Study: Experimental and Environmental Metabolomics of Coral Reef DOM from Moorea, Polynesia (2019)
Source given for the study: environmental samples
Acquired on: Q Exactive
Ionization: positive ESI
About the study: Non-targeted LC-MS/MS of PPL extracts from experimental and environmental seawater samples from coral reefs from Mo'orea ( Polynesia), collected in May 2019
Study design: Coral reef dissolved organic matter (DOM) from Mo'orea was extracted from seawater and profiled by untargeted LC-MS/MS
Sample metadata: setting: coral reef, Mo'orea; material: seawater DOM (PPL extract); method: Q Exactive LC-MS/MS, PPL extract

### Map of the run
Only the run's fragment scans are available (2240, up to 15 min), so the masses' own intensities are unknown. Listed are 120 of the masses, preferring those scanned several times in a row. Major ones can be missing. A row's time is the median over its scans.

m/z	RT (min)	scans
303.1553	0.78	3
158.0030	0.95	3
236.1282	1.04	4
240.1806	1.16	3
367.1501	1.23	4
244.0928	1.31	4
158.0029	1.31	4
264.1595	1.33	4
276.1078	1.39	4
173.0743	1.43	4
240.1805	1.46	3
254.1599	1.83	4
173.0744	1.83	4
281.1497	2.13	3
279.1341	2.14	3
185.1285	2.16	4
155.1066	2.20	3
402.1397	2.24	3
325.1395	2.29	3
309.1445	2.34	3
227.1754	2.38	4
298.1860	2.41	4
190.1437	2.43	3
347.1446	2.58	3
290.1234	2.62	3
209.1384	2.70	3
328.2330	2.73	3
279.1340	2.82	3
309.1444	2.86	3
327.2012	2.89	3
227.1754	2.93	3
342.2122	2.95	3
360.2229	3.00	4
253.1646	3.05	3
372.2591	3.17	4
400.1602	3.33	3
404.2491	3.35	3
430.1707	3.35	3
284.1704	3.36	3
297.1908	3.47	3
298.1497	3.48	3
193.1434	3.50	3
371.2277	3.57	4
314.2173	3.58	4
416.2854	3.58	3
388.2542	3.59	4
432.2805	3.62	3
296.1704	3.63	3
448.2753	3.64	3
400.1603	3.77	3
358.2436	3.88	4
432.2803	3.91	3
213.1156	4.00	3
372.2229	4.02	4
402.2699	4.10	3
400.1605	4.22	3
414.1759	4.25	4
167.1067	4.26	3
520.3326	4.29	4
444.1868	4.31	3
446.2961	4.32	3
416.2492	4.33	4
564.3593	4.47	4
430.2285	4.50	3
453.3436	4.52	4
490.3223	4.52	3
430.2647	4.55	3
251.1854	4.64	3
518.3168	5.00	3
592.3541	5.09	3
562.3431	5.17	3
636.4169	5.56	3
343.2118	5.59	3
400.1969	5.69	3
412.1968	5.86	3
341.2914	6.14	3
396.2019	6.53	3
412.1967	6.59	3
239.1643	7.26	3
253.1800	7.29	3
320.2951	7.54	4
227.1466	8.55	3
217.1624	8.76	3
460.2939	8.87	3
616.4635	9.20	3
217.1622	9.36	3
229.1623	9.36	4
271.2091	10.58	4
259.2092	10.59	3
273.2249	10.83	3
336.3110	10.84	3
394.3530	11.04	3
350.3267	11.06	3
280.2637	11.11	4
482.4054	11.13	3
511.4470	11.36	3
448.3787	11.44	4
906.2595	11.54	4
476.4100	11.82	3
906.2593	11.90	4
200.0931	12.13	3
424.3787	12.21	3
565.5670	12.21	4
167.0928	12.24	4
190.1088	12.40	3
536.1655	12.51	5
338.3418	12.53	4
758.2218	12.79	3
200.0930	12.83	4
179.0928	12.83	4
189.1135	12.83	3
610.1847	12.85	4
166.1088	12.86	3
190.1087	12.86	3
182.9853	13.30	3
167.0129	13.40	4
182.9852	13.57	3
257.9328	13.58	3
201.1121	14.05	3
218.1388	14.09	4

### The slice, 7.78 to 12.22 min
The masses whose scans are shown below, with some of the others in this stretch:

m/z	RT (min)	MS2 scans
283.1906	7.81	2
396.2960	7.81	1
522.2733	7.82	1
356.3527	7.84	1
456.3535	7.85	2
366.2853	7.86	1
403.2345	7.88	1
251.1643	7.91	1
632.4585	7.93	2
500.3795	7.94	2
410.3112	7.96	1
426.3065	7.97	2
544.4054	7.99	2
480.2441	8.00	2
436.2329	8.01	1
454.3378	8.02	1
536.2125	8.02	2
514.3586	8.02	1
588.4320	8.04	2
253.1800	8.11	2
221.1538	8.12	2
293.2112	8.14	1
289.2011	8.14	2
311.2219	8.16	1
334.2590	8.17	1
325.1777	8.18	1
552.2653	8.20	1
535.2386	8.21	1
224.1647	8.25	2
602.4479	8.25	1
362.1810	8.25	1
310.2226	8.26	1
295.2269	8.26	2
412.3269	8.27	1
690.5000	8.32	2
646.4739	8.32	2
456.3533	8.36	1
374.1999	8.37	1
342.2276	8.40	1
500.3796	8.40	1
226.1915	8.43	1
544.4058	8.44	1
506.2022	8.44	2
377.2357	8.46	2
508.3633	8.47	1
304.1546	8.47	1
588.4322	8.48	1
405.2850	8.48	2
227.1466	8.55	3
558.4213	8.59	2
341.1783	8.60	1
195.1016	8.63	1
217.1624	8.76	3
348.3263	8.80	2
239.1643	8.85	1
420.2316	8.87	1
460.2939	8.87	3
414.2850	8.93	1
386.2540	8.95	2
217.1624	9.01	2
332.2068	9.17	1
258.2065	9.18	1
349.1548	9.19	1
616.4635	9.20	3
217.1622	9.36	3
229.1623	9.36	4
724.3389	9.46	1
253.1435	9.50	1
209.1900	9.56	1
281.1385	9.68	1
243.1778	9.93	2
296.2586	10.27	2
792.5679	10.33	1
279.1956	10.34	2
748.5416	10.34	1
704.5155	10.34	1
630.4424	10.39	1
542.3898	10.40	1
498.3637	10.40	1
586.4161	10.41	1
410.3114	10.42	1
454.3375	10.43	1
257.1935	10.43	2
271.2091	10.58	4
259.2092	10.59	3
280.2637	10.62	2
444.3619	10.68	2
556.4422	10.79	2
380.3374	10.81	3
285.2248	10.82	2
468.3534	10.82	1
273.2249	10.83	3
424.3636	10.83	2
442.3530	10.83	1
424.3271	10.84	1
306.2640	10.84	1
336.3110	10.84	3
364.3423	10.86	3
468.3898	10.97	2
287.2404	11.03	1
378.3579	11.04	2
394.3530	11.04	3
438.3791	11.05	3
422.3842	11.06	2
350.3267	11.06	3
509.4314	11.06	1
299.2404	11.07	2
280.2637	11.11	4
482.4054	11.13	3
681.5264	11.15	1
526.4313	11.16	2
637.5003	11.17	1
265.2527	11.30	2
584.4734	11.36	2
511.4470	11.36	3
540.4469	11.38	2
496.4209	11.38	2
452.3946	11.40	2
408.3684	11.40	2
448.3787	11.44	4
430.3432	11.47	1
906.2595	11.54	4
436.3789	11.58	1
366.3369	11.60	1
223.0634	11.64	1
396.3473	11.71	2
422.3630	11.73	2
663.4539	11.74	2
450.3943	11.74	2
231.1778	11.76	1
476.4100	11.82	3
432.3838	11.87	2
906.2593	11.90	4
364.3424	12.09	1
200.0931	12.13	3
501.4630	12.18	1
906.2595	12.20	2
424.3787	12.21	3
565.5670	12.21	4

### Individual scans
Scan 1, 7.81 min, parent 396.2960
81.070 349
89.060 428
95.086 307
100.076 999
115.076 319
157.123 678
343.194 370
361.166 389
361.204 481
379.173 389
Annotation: Fragments with one fitting formula: 157.123 C9H17O2+, 115.076 C6H11O2+, 100.076 C5H10NO+, 89.060 C4H9O2+, 81.070 C6H9+. Formula: undetermined. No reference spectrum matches.

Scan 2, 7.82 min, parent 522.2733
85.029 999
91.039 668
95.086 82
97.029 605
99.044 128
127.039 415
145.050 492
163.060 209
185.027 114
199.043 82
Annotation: Ion C24H44NO9S+, likely [M+NH4]+ of C24H40O9S; structure open. (p = 0.88)

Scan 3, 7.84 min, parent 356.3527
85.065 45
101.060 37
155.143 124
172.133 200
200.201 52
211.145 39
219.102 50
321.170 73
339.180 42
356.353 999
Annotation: Tentative composition C22H46NO2+. (p = 0.69)

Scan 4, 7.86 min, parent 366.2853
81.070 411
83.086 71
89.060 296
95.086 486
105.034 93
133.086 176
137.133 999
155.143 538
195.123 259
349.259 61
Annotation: Ion C18H40NO6+, likely [M+NH4]+ of C18H36O6; structure open. (p = 0.96)

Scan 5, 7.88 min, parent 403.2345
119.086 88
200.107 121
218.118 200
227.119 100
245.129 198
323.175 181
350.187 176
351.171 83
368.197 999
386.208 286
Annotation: Precursor loses NH3 to 386.208, H2O + NH3 to 368.197. Fragments: 386.208 C21H28N3O4+, 368.197 C21H26N3O3+. Ion C21H31N4O4+, likely [M+H]+ of C21H30N4O4; structure open. (p = 0.74)

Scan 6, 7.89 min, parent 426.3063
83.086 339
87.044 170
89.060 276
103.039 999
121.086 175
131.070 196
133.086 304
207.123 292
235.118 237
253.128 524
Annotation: Tentative composition C20H44NO8+. (p = 0.51)

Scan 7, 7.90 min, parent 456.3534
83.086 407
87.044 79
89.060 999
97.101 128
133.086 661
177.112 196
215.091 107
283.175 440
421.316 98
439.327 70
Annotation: Ion C22H50NO8+, likely [M+NH4]+ of C22H46O8; structure open. (p = 0.97)

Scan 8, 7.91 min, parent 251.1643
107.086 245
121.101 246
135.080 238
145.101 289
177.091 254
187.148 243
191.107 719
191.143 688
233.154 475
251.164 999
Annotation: Assigned product ions: 233.154 C15H21O2+, 191.143 C13H19O+, 191.107 C12H15O2+, 145.101 C11H13+. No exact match. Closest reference: artemisinin, CC1CCC2C(C)C(=O)OC3OC4(C)CCC1C32OO4 ([M+H-H2O]+ 265.1434), shifted by -13.9793 (+H2 -O). That gives C15H23O3+. The link is tentative.

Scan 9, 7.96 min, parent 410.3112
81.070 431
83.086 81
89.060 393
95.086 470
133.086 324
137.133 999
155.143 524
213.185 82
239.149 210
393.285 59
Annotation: Peaks explained: 155.143 C10H19O+, 137.133 C10H17+. Ion C20H44NO7+, likely [M+NH4]+ of C20H40O7; structure open. (p = 0.99)

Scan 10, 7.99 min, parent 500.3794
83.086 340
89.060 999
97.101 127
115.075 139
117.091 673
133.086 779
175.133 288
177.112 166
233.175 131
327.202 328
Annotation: Ion C24H54NO9+, likely [M+NH4]+ of C24H50O9; structure open. (p = 0.98). Likely class: Organooxygen compounds.
Candidates for C24H50O9 [M+NH4]+, with the chance of each: CCCCCCCCC(O)COCCOCCOCCOCCOCCOCCOCCO: 0.15; OCCCCCCCCCCOCCOCCOCCOCCOCCOCCOCCO (in silico): 0.06; other: 0.79

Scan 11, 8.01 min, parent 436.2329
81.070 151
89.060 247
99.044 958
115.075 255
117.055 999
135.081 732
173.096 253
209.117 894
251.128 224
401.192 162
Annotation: Ion C23H34NO7+, likely [M+NH4]+ of C23H30O7; structure open. This scan alone may not settle the call. (p = 0.88)

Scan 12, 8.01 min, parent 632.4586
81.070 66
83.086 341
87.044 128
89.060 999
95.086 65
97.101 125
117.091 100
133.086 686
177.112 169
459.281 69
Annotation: Ion C30H66NO12+, likely [M+NH4]+ of C30H62O12; structure open. (p = 0.92). Likely class: Organooxygen compounds.
Candidates for C30H62O12 [M+NH4]+, with the chance of each: OCCCCCCCCCCOCCOCCOCCOCCOCCOCCOCCOCCOCCOCCO (in silico): 0.09; CCCCCCCCC(O)COCCOCCOCCOCCOCCOCCOCCOCCOCCOCCO (in silico): 0.05; other: 0.86

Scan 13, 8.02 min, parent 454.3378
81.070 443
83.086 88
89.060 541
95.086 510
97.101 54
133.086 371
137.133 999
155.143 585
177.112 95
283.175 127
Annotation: Ranked ion formulas (unconfirmed): C22H48NO8+ 0.75. If right, neutral C22H44O8, [M+NH4]+. Under C22H48NO8+: fragments: 155.143 C10H19O+, 137.133 C10H17+. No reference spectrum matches.

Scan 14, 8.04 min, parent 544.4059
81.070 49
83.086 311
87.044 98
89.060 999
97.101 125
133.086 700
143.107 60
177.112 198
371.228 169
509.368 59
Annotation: Ion C26H58NO10+, likely [M+NH4]+ of C26H54O10; structure open. (p = 0.97).
Candidates for C26H54O10 [M+NH4]+, with the chance of each: CCCCCCCCC(O)COCCOCCOCCOCCOCCOCCOCCOCCO: 0.34; OCCCCCCCCCCOCCOCCOCCOCCOCCOCCOCCOCCO (in silico): 0.05; other: 0.61

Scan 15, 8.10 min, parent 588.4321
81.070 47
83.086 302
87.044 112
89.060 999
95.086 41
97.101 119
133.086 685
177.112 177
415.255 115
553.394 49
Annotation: Ion C28H62NO11+, likely [M+NH4]+ of C28H58O11; structure open. This scan alone may not settle the call. (p = 0.87)

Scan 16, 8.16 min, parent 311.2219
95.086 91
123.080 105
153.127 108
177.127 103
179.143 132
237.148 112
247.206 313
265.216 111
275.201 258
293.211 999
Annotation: Composition C18H31O4+; not identified further. (p = 0.99)

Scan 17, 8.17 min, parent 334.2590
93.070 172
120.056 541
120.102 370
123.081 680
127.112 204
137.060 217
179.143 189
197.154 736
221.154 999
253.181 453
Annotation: Composition C17H36NO5+; not identified further. (p = 0.97)

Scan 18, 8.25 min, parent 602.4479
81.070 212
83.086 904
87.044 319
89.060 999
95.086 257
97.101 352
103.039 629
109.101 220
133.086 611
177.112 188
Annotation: Ion C29H64NO11+, likely [M+NH4]+ of C29H60O11; structure open. (p = 0.91).
Candidates for C29H60O11 [M+NH4]+, with the chance of each: CCCCCCCCCCCCC(OO)OCCOCCOCCOCCOCCOCCOCCOCCO: 0.06; OCCCCCCCCCCCOCCOCCOCCOCCOCCOCCOCCOCCOCCO (in silico): 0.05; CCCCCCCCCC(O)COCCOCCOCCOCCOCCOCCOCCOCCOCCO: 0.05; other: 0.84

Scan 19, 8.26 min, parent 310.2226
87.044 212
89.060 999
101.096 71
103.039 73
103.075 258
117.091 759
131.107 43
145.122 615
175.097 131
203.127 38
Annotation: Assigned product ions: 117.091 C6H13O2+, 89.060 C4H9O2+. Ion C14H32NO6+, likely [M+NH4]+ of C14H28O6; structure open. (p = 0.95).
Candidates for C14H28O6 [M+NH4]+, with the chance of each: CCCCOCCOCCOCC(=O)OCCOCC (in silico): 0.08; ethyl 2-[2-[2-(2-butoxyethoxy)ethoxy]ethoxy]acetate, CCCCOCCOCCOCCOCC(=O)OCC: 0.05; other: 0.87

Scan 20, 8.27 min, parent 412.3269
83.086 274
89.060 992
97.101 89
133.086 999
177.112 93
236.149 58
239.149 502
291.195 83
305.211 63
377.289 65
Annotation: Ion C20H46NO7+, likely [M+NH4]+ of C20H42O7; structure open. (p = 0.96). Likely class: Organooxygen compounds.
Candidates for C20H42O7 [M+NH4]+, with the chance of each: OCCCCCCCCCCOCCOCCOCCOCCOCCO (in silico): 0.09; CCCCCCCCC(O)COCCOCCOCCOCCOCCO: 0.07; other: 0.84

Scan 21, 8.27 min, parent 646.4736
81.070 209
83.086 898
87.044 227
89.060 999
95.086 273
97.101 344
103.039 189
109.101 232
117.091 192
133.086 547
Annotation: Fragment formulas: 133.086 C6H13O3+, 97.101 C7H13+, 89.060 C4H9O2+, 83.086 C6H11+. Ion C31H68NO12+, likely [M+NH4]+ of C31H64O12; structure open. (p = 0.94).
Candidates for C31H64O12 [M+NH4]+, with the chance of each: OCCCCCCCCCCCOCCOCCOCCOCCOCCOCCOCCOCCOCCOCCO (in silico): 0.04; CCCCCCCCCC(O)COCCOCCOCCOCCOCCOCCOCCOCCOCCOCCO (in silico): 0.04; CCCCCCCCCCC(O)OCCOCCOCCOCCOCCOCCOCCOCCOCCOCCO (in silico): 0.03; other: 0.89

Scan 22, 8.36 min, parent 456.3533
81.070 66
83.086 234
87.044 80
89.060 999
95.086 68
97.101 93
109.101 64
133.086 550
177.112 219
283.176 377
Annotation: Ion C22H50NO8+, likely [M+NH4]+ of C22H46O8; structure open. (p = 0.95).
Candidates for C22H46O8 [M+NH4]+, with the chance of each: CCCCCCCCC(O)COCCOCCOCCOCCOCCOCCO: 0.10; OCCCCCCCCCCOCCOCCOCCOCCOCCOCCO (in silico): 0.04; other: 0.86

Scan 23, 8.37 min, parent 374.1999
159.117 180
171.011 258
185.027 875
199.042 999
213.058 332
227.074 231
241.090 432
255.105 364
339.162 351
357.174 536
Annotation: Composition C18H32NO5S+; not identified further. (p = 0.99)

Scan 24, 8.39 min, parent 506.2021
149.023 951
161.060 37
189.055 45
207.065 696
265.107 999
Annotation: Ion C25H32NO10+, likely [M+NH4]+ of C25H28O10; structure open. (p = 0.96). Likely class: Carboxylic acids and derivatives.
Candidates for C25H28O10 [M+NH4]+, with the chance of each: CC(O)COC(=O)c1ccc(C(=O)OCC(C)OC(=O)c2ccc(C(=O)OCC(C)O)cc2)cc1: 0.06; CC(O)COC(=O)c1ccccc1C(=O)OCC(C)OC(=O)c1ccccc1C(=O)OCC(C)O (in silico): 0.04; other: 0.90

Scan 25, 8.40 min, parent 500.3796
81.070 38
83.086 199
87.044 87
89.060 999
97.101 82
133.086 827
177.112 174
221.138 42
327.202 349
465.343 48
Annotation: Ion C24H54NO9+, likely [M+NH4]+ of C24H50O9; structure open. (p = 0.96). Likely class: Organooxygen compounds.
Candidates for C24H50O9 [M+NH4]+, with the chance of each: CCCCCCCCC(O)COCCOCCOCCOCCOCCOCCOCCO: 0.23; OCCCCCCCCCCOCCOCCOCCOCCOCCOCCOCCO (in silico): 0.06; other: 0.71

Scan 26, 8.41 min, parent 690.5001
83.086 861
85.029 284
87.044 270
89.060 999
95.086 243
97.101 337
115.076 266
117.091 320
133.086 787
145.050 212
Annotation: Ion C33H72NO13+, likely [M+NH4]+ of C33H68O13; structure open. (p = 0.89).
Candidates for C33H68O13 [M+NH4]+, with the chance of each: OCCCCCCCCCCCOCCOCCOCCOCCOCCOCCOCCOCCOCCOCCOCCO (in silico): 0.11; other: 0.89

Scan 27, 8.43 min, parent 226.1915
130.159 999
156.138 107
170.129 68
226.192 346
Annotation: Ion C12H24N3O+, likely [M+H]+ of C12H23N3O; structure open. (p = 0.98). Likely class: Organic carbonic acids and derivatives.
Candidates for C12H23N3O [M+H]+, with the chance of each: CCCCN(CCCC)C(=O)NCCC#N (in silico): 0.11; other: 0.89

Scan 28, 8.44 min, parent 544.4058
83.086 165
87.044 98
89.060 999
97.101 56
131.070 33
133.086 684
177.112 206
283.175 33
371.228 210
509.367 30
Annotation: Tentatively CCCCCCCCOCCOCCOCCOCCOCCOCCOCCOCCOCCO (C26H54O10, [M+NH4]+). (p = 0.62). Likely class: Organooxygen compounds.
Candidates for C26H54O10 [M+NH4]+, with the chance of each: CCCCCCCCOCCOCCOCCOCCOCCOCCOCCOCCOCCO: 0.62; CCCCC(CC)COCCOCCOCCOCCOCCOCCOCCOCCOCCO: 0.04; other: 0.34

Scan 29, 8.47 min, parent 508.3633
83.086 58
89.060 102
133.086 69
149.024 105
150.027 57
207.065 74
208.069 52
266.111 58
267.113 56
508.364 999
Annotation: Fragments with one fitting formula: 133.086 C6H13O3+, 89.060 C4H9O2+, 83.086 C6H11+. Formula: undetermined. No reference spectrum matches.

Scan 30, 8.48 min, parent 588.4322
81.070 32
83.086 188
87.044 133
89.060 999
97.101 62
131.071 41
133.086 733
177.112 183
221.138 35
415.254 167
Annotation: Ion C28H62NO11+, likely [M+NH4]+ of C28H58O11; structure open. (p = 0.93).
Candidates for C28H58O11 [M+NH4]+, with the chance of each: CCCCCCCCC(O)COCCOCCOCCOCCOCCOCCOCCOCCOCCO: 0.25; OCCCCCCCCCCOCCOCCOCCOCCOCCOCCOCCOCCOCCO (in silico): 0.09; other: 0.66

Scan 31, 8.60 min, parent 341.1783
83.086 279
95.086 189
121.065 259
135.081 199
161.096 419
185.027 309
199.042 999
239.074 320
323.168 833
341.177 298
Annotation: Precursor loses H2O to 323.168. Fragment formulas: 323.168 C18H27O3S+, 199.042 C9H11O3S+, 161.096 C11H13O+. Tentative composition C18H29O4S+. (p = 0.76)

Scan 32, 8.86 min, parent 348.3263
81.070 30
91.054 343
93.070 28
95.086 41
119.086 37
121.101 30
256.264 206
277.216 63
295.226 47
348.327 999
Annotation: Ion C23H42NO+, likely [M]+ of C23H42NO; structure open. (p = 0.84). Likely class: Benzene and substituted derivatives.
Candidates for C23H42NO [M]+, with the chance of each: CCCCCCCCCCCCC(O)C[N+](C)(C)Cc1ccccc1 (in silico): 0.11; other: 0.89

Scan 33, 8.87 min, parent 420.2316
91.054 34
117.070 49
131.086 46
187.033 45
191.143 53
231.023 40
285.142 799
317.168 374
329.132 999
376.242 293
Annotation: Precursor loses CO2 to 376.242. Ranked ion formulas (unconfirmed): C22H34N3O3S+ 0.23. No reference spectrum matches.

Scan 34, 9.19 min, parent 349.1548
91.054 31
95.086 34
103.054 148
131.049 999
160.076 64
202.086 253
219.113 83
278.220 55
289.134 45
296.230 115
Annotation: Assigned product ions: 219.113 C12H15N2O2+, 202.086 C12H12NO2+, 131.049 C9H7O+, 103.054 C8H7+. [M+H]+ of C21H20N2O3; a weak lead is COC(=O)C(Cc1c[nH]c2ccccc12)NC(=O)C=Cc1ccccc1 or something close to it. (p = 0.52).
Candidates for C21H20N2O3 [M+H]+, with the chance of each: COC(=O)C(Cc1c[nH]c2ccccc12)NC(=O)C=Cc1ccccc1: 0.36; other: 0.64

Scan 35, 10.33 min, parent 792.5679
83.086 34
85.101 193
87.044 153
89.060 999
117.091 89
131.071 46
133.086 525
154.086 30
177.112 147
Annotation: Assigned product ions: 133.086 C6H13O3+, 89.060 C4H9O2+, 87.044 C4H7O2+, 85.101 C6H13+. [M+NH4]+ of C38H78O15; a weak lead is CCCCCCCCCCOCCOCCOCCOCCOCCOCCOCCOCCOCCOCCOCCOCCOCCOCCO or something close to it. (p = 0.69) Likely class: Organooxygen compounds.

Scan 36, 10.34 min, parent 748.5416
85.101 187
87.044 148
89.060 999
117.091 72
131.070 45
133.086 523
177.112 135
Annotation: [M+NH4]+ of C36H74O14; a weak lead is CCCCCCCCCCOCCOCCOCCOCCOCCOCCOCCOCCOCCOCCOCCOCCOCCO or something close to it. (p = 0.59) Likely class: Organooxygen compounds.

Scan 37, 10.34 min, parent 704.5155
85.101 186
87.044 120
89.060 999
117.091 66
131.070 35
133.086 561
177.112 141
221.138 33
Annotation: Assigned product ions: 133.086 C6H13O3+, 89.060 C4H9O2+, 85.101 C6H13+. [M+NH4]+ of C34H70O13; a weak lead is CCCCCCCCCCOCCOCCOCCOCCOCCOCCOCCOCCOCCOCCOCCOCCO or something close to it. (p = 0.54) Likely class: Organooxygen compounds.

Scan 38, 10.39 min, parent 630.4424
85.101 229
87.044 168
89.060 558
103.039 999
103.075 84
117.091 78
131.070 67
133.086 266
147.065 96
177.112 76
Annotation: [M+NH4]+ of C30H60O12; a weak lead is CCCCCCCCCCOCCOCCOCCOCCOCCOCCOCCOCCOCCOCC(=O)O or something close to it. (p = 0.68) Likely class: Carboxylic acids and derivatives.

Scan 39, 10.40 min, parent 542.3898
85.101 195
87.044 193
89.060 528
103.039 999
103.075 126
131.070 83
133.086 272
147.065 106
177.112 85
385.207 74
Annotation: Assigned ions: 133.086 C6H13O3+, 103.039 C4H7O3+, 89.060 C4H9O2+. [M+NH4]+ of C26H52O10; a weak lead is CCCCCCCCCCOCCOCCOCCOCCOCCOCCOCCOCC(=O)O or something close to it. (p = 0.67) Likely class: Carboxylic acids and derivatives.

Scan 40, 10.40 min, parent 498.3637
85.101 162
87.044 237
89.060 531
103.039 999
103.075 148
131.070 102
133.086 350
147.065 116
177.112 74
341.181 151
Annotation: Assigned product ions: 103.039 C4H7O3+, 89.060 C4H9O2+. [M+NH4]+ of C24H48O9; a weak lead is CCCCCCCCCCOCCOCCOCCOCCOCCOCCOCC(=O)O or something close to it. (p = 0.64)

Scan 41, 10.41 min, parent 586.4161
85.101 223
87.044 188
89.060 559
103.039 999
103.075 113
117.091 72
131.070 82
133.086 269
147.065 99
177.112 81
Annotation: [M+NH4]+ of C28H56O11; a weak lead is CCCCCCCCCCOCCOCCOCCOCCOCCOCCOCCOCCOCC(=O)O or something close to it. (p = 0.60)

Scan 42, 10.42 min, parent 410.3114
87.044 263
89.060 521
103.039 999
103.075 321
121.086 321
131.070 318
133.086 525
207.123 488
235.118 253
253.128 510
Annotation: [M+NH4]+ of C20H40O7; a weak lead is 2-[2-[2-[2-(2-decoxyethoxy)ethoxy]ethoxy]ethoxy]acetic acid, CCCCCCCCCCOCCOCCOCCOCCOCC(=O)O or something close to it. (p = 0.62) Likely class: Carboxylic acids and derivatives.

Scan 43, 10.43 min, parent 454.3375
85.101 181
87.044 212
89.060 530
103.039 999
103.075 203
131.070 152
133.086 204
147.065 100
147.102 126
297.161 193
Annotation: [M+NH4]+ of C22H44O8; a weak lead is CCCCCCCCCCOCCOCCOCCOCCOCCOCC(=O)O or something close to it. (p = 0.54) Likely class: Carboxylic acids and derivatives.

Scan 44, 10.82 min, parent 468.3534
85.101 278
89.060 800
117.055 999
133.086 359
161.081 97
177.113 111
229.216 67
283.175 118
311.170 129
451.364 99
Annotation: Ion C23H50NO8+, likely [M+NH4]+ of C23H46O8; structure open. (p = 0.81).
Candidates for C23H46O8 [M+NH4]+, with the chance of each: CCCCCCCCCCOCCOCCOCCOCCOCCOCC(=O)OC: 0.16; other: 0.84

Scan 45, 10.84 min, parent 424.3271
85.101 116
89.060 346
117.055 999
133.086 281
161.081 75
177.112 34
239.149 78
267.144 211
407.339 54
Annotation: Likely CCCCCCCCCCOCCOCCOCCOCCOCC(=O)OC or a close isomer (C21H42O7, [M+NH4]+). (p = 0.73) Likely class: Carboxylic acids and derivatives.

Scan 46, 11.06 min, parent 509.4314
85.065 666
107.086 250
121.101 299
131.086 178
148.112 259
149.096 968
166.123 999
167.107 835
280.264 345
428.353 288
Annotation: Tentative composition C30H57N2O4+. (p = 0.82)

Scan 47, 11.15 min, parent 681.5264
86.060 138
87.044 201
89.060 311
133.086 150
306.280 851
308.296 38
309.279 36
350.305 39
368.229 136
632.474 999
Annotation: Fragments with one fitting formula: 133.086 C6H13O3+, 89.060 C4H9O2+, 87.044 C4H7O2+, 86.060 C4H8NO+. Ranked ion formulas (unconfirmed): C35H73N2O10+ 0.17. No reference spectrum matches.

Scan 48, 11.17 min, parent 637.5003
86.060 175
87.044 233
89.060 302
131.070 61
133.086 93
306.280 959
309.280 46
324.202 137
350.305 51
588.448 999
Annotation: Fragments with one fitting formula: 133.086 C6H13O3+, 131.070 C6H11O3+, 89.060 C4H9O2+, 87.044 C4H7O2+, 86.060 C4H8NO+. Ranked ion formulas (unconfirmed): C33H69N2O9+ 0.33. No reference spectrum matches.

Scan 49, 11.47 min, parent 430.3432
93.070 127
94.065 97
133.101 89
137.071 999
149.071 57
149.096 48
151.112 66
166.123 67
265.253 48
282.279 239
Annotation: Ranked ion formulas (unconfirmed): C26H44N3O2+ 0.66. If right, neutral C26H43N3O2, [M+H]+. Under C26H44N3O2+: fragments: 282.279 C18H36NO+, 166.123 C10H16NO+, 137.071 C7H9N2O+, 133.101 C10H13+, 94.065 C6H8N+, 93.070 C7H9+. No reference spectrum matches.

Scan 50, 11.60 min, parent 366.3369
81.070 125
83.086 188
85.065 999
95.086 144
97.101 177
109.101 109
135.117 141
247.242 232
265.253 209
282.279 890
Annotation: Ion C23H44NO2+, likely [M+H]+ of C23H43NO2; structure open. (p = 0.74)

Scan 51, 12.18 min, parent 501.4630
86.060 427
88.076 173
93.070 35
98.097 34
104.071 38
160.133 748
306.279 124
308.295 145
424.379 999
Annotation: Fragments with one fitting formula: 160.133 C8H18NO2+, 88.076 C4H10NO+, 86.060 C4H8NO+. Ranked ion formulas (unconfirmed): C29H61N2O4+ 0.69. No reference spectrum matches.

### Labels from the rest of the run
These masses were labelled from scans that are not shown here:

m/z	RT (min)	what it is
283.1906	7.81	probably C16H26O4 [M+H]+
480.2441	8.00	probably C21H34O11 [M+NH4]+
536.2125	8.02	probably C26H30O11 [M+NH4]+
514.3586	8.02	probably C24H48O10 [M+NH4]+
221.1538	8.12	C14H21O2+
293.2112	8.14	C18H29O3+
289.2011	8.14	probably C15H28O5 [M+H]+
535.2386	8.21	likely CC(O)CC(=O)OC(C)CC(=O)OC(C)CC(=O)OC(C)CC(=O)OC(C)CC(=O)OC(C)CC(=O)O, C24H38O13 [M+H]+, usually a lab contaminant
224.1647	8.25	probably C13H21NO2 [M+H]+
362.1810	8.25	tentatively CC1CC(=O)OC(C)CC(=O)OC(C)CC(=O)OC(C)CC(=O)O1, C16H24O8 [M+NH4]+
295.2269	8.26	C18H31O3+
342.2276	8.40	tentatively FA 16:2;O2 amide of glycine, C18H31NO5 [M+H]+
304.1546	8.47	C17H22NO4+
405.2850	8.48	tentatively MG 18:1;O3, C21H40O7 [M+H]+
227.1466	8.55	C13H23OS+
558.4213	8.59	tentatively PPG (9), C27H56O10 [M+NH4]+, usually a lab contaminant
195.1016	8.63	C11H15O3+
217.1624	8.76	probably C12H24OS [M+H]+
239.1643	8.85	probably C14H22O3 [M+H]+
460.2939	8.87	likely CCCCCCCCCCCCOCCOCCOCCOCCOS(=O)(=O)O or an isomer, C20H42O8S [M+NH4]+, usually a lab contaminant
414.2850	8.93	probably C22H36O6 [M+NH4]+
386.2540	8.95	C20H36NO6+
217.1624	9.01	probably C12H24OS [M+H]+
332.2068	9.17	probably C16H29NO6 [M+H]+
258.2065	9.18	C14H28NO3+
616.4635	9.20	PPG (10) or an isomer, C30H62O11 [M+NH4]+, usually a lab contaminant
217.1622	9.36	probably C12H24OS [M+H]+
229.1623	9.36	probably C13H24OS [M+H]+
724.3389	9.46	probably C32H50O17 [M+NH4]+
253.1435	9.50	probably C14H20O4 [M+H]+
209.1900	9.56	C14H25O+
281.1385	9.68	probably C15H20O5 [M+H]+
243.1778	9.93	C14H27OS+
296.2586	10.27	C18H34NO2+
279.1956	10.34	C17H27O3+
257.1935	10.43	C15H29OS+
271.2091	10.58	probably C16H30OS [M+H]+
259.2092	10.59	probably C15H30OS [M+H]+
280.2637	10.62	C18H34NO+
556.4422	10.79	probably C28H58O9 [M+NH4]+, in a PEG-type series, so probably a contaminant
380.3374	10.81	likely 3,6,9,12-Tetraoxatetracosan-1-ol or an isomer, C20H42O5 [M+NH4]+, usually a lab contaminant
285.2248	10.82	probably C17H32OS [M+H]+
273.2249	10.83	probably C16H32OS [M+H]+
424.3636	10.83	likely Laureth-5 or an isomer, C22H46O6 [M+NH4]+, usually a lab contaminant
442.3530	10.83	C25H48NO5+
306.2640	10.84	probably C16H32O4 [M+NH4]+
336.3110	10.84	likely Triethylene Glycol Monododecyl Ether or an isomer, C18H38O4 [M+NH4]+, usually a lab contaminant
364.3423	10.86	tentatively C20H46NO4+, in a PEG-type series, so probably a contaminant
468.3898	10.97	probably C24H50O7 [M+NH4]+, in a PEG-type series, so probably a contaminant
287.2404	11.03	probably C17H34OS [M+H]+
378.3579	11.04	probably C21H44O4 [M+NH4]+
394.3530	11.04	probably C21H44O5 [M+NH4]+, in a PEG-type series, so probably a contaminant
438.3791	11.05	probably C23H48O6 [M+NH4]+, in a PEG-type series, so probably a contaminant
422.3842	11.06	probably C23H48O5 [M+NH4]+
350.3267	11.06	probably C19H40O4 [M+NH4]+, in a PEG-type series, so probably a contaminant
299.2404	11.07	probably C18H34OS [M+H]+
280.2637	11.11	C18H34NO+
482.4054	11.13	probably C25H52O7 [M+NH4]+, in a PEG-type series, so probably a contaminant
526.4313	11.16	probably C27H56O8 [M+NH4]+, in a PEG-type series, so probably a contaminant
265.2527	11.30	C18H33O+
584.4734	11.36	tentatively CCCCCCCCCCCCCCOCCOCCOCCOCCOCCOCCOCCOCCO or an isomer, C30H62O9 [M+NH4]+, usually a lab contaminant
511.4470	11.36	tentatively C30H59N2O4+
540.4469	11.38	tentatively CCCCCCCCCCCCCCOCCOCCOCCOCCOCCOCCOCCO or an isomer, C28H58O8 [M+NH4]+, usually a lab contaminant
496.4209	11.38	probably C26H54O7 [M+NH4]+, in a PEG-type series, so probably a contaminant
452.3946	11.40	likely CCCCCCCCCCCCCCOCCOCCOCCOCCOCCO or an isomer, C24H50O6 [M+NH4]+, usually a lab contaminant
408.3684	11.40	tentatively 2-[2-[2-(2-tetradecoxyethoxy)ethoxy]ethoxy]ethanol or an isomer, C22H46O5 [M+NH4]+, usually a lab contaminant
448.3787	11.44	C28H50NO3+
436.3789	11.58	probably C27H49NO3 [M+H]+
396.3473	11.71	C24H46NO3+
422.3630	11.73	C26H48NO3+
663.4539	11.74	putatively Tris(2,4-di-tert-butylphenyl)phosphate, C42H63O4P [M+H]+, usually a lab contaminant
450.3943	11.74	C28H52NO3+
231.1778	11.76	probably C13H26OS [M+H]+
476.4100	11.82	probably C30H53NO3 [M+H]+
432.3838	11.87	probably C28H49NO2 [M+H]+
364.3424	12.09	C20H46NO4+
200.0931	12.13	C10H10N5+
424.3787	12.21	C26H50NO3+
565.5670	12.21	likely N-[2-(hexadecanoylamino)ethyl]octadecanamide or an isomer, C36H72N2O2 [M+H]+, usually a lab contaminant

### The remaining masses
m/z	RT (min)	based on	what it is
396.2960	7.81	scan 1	no label
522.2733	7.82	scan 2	probably C24H40O9S [M+NH4]+
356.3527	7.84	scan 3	tentatively C22H46NO2+
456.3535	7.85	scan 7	probably C22H46O8 [M+NH4]+, in a PEG-type series, so probably a contaminant
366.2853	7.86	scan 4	probably C18H36O6 [M+NH4]+, in a PEG-type series, so probably a contaminant
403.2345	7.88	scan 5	probably C21H30N4O4 [M+H]+
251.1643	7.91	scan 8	C15H23O3+
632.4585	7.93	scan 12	probably C30H62O12 [M+NH4]+, in a PEG-type series, so probably a contaminant
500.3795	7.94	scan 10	probably C24H50O9 [M+NH4]+, in a PEG-type series, so probably a contaminant
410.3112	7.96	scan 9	probably C20H40O7 [M+NH4]+, in a PEG-type series, so probably a contaminant
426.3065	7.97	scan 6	tentatively C20H44NO8+
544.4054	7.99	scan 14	probably C26H54O10 [M+NH4]+, in a PEG-type series, so probably a contaminant
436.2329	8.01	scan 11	probably C23H30O7 [M+NH4]+
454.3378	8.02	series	probably an ethoxylated polymer, in a series with steps of C2H4O
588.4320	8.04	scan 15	probably C28H58O11 [M+NH4]+, in a PEG-type series, so probably a contaminant
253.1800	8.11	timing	probably [M+H-2H2O]+ of the molecule that gives 289.2011 (C15H28O5)
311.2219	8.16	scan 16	C18H31O4+
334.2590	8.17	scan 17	C17H36NO5+
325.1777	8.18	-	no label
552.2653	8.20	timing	probably [M+NH4]+ of the molecule that gives 535.2386 (C24H38O13), usually a lab contaminant
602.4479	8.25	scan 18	probably C29H60O11 [M+NH4]+
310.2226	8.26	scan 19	probably C14H28O6 [M+NH4]+
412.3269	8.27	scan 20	probably C20H42O7 [M+NH4]+, in a PEG-type series, so probably a contaminant
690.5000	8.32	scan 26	probably C33H68O13 [M+NH4]+
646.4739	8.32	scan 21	probably C31H64O12 [M+NH4]+
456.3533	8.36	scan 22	probably C22H46O8 [M+NH4]+, in a PEG-type series, so probably a contaminant
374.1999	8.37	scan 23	C18H32NO5S+
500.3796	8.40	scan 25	probably C24H50O9 [M+NH4]+, in a PEG-type series, so probably a contaminant
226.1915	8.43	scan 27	probably C12H23N3O [M+H]+
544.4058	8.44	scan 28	tentatively CCCCCCCCOCCOCCOCCOCCOCCOCCOCCOCCOCCO, C26H54O10 [M+NH4]+, usually a lab contaminant
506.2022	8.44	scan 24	probably C25H28O10 [M+NH4]+
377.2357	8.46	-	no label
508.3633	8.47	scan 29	no label
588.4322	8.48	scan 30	probably C28H58O11 [M+NH4]+, in a PEG-type series, so probably a contaminant
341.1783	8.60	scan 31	tentatively C18H29O4S+
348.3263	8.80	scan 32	probably C23H42NO [M]+
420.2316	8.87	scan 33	no label
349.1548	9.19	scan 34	tentatively COC(=O)C(Cc1c[nH]c2ccccc12)NC(=O)C=Cc1ccccc1 or an isomer, C21H20N2O3 [M+H]+
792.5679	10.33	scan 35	tentatively CCCCCCCCCCOCCOCCOCCOCCOCCOCCOCCOCCOCCOCCOCCOCCOCCOCCO or an isomer, C38H78O15 [M+NH4]+, usually a lab contaminant
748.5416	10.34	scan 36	tentatively CCCCCCCCCCOCCOCCOCCOCCOCCOCCOCCOCCOCCOCCOCCOCCOCCO or an isomer, C36H74O14 [M+NH4]+, usually a lab contaminant
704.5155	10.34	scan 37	tentatively CCCCCCCCCCOCCOCCOCCOCCOCCOCCOCCOCCOCCOCCOCCOCCO or an isomer, C34H70O13 [M+NH4]+, usually a lab contaminant
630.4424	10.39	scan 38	tentatively CCCCCCCCCCOCCOCCOCCOCCOCCOCCOCCOCCOCCOCC(=O)O or an isomer, C30H60O12 [M+NH4]+, usually a lab contaminant
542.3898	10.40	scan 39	tentatively CCCCCCCCCCOCCOCCOCCOCCOCCOCCOCCOCC(=O)O or an isomer, C26H52O10 [M+NH4]+, usually a lab contaminant
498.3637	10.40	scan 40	tentatively CCCCCCCCCCOCCOCCOCCOCCOCCOCCOCC(=O)O or an isomer, C24H48O9 [M+NH4]+, usually a lab contaminant
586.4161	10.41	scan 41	tentatively CCCCCCCCCCOCCOCCOCCOCCOCCOCCOCCOCCOCC(=O)O or an isomer, C28H56O11 [M+NH4]+, usually a lab contaminant
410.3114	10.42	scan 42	tentatively 2-[2-[2-[2-(2-decoxyethoxy)ethoxy]ethoxy]ethoxy]acetic acid or an isomer, C20H40O7 [M+NH4]+, usually a lab contaminant
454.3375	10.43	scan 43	tentatively CCCCCCCCCCOCCOCCOCCOCCOCCOCC(=O)O or an isomer, C22H44O8 [M+NH4]+, usually a lab contaminant
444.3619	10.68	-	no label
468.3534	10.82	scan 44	probably C23H46O8 [M+NH4]+
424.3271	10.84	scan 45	likely CCCCCCCCCCOCCOCCOCCOCCOCC(=O)OC or an isomer, C21H42O7 [M+NH4]+, usually a lab contaminant
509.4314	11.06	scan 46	tentatively C30H57N2O4+
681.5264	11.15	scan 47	no label
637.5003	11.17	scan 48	no label
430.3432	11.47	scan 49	no label
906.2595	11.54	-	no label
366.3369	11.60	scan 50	probably C23H43NO2 [M+H]+
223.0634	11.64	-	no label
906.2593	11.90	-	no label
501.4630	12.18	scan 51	no label
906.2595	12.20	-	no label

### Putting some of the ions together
- At 8.14 min, 2 masses probably come from one molecule, C15H28O5: 289.2011 [M+H]+ and 253.1800 [M+H-2H2O]+.
- At 8.21 min, 2 masses probably come from one molecule, likely CC(O)CC(=O)OC(C)CC(=O)OC(C)CC(=O)OC(C)CC(=O)OC(C)CC(=O)OC(C)CC(=O)O (C24H38O13), usually a lab contaminant: 535.2386 [M+H]+ and 552.2653 [M+NH4]+.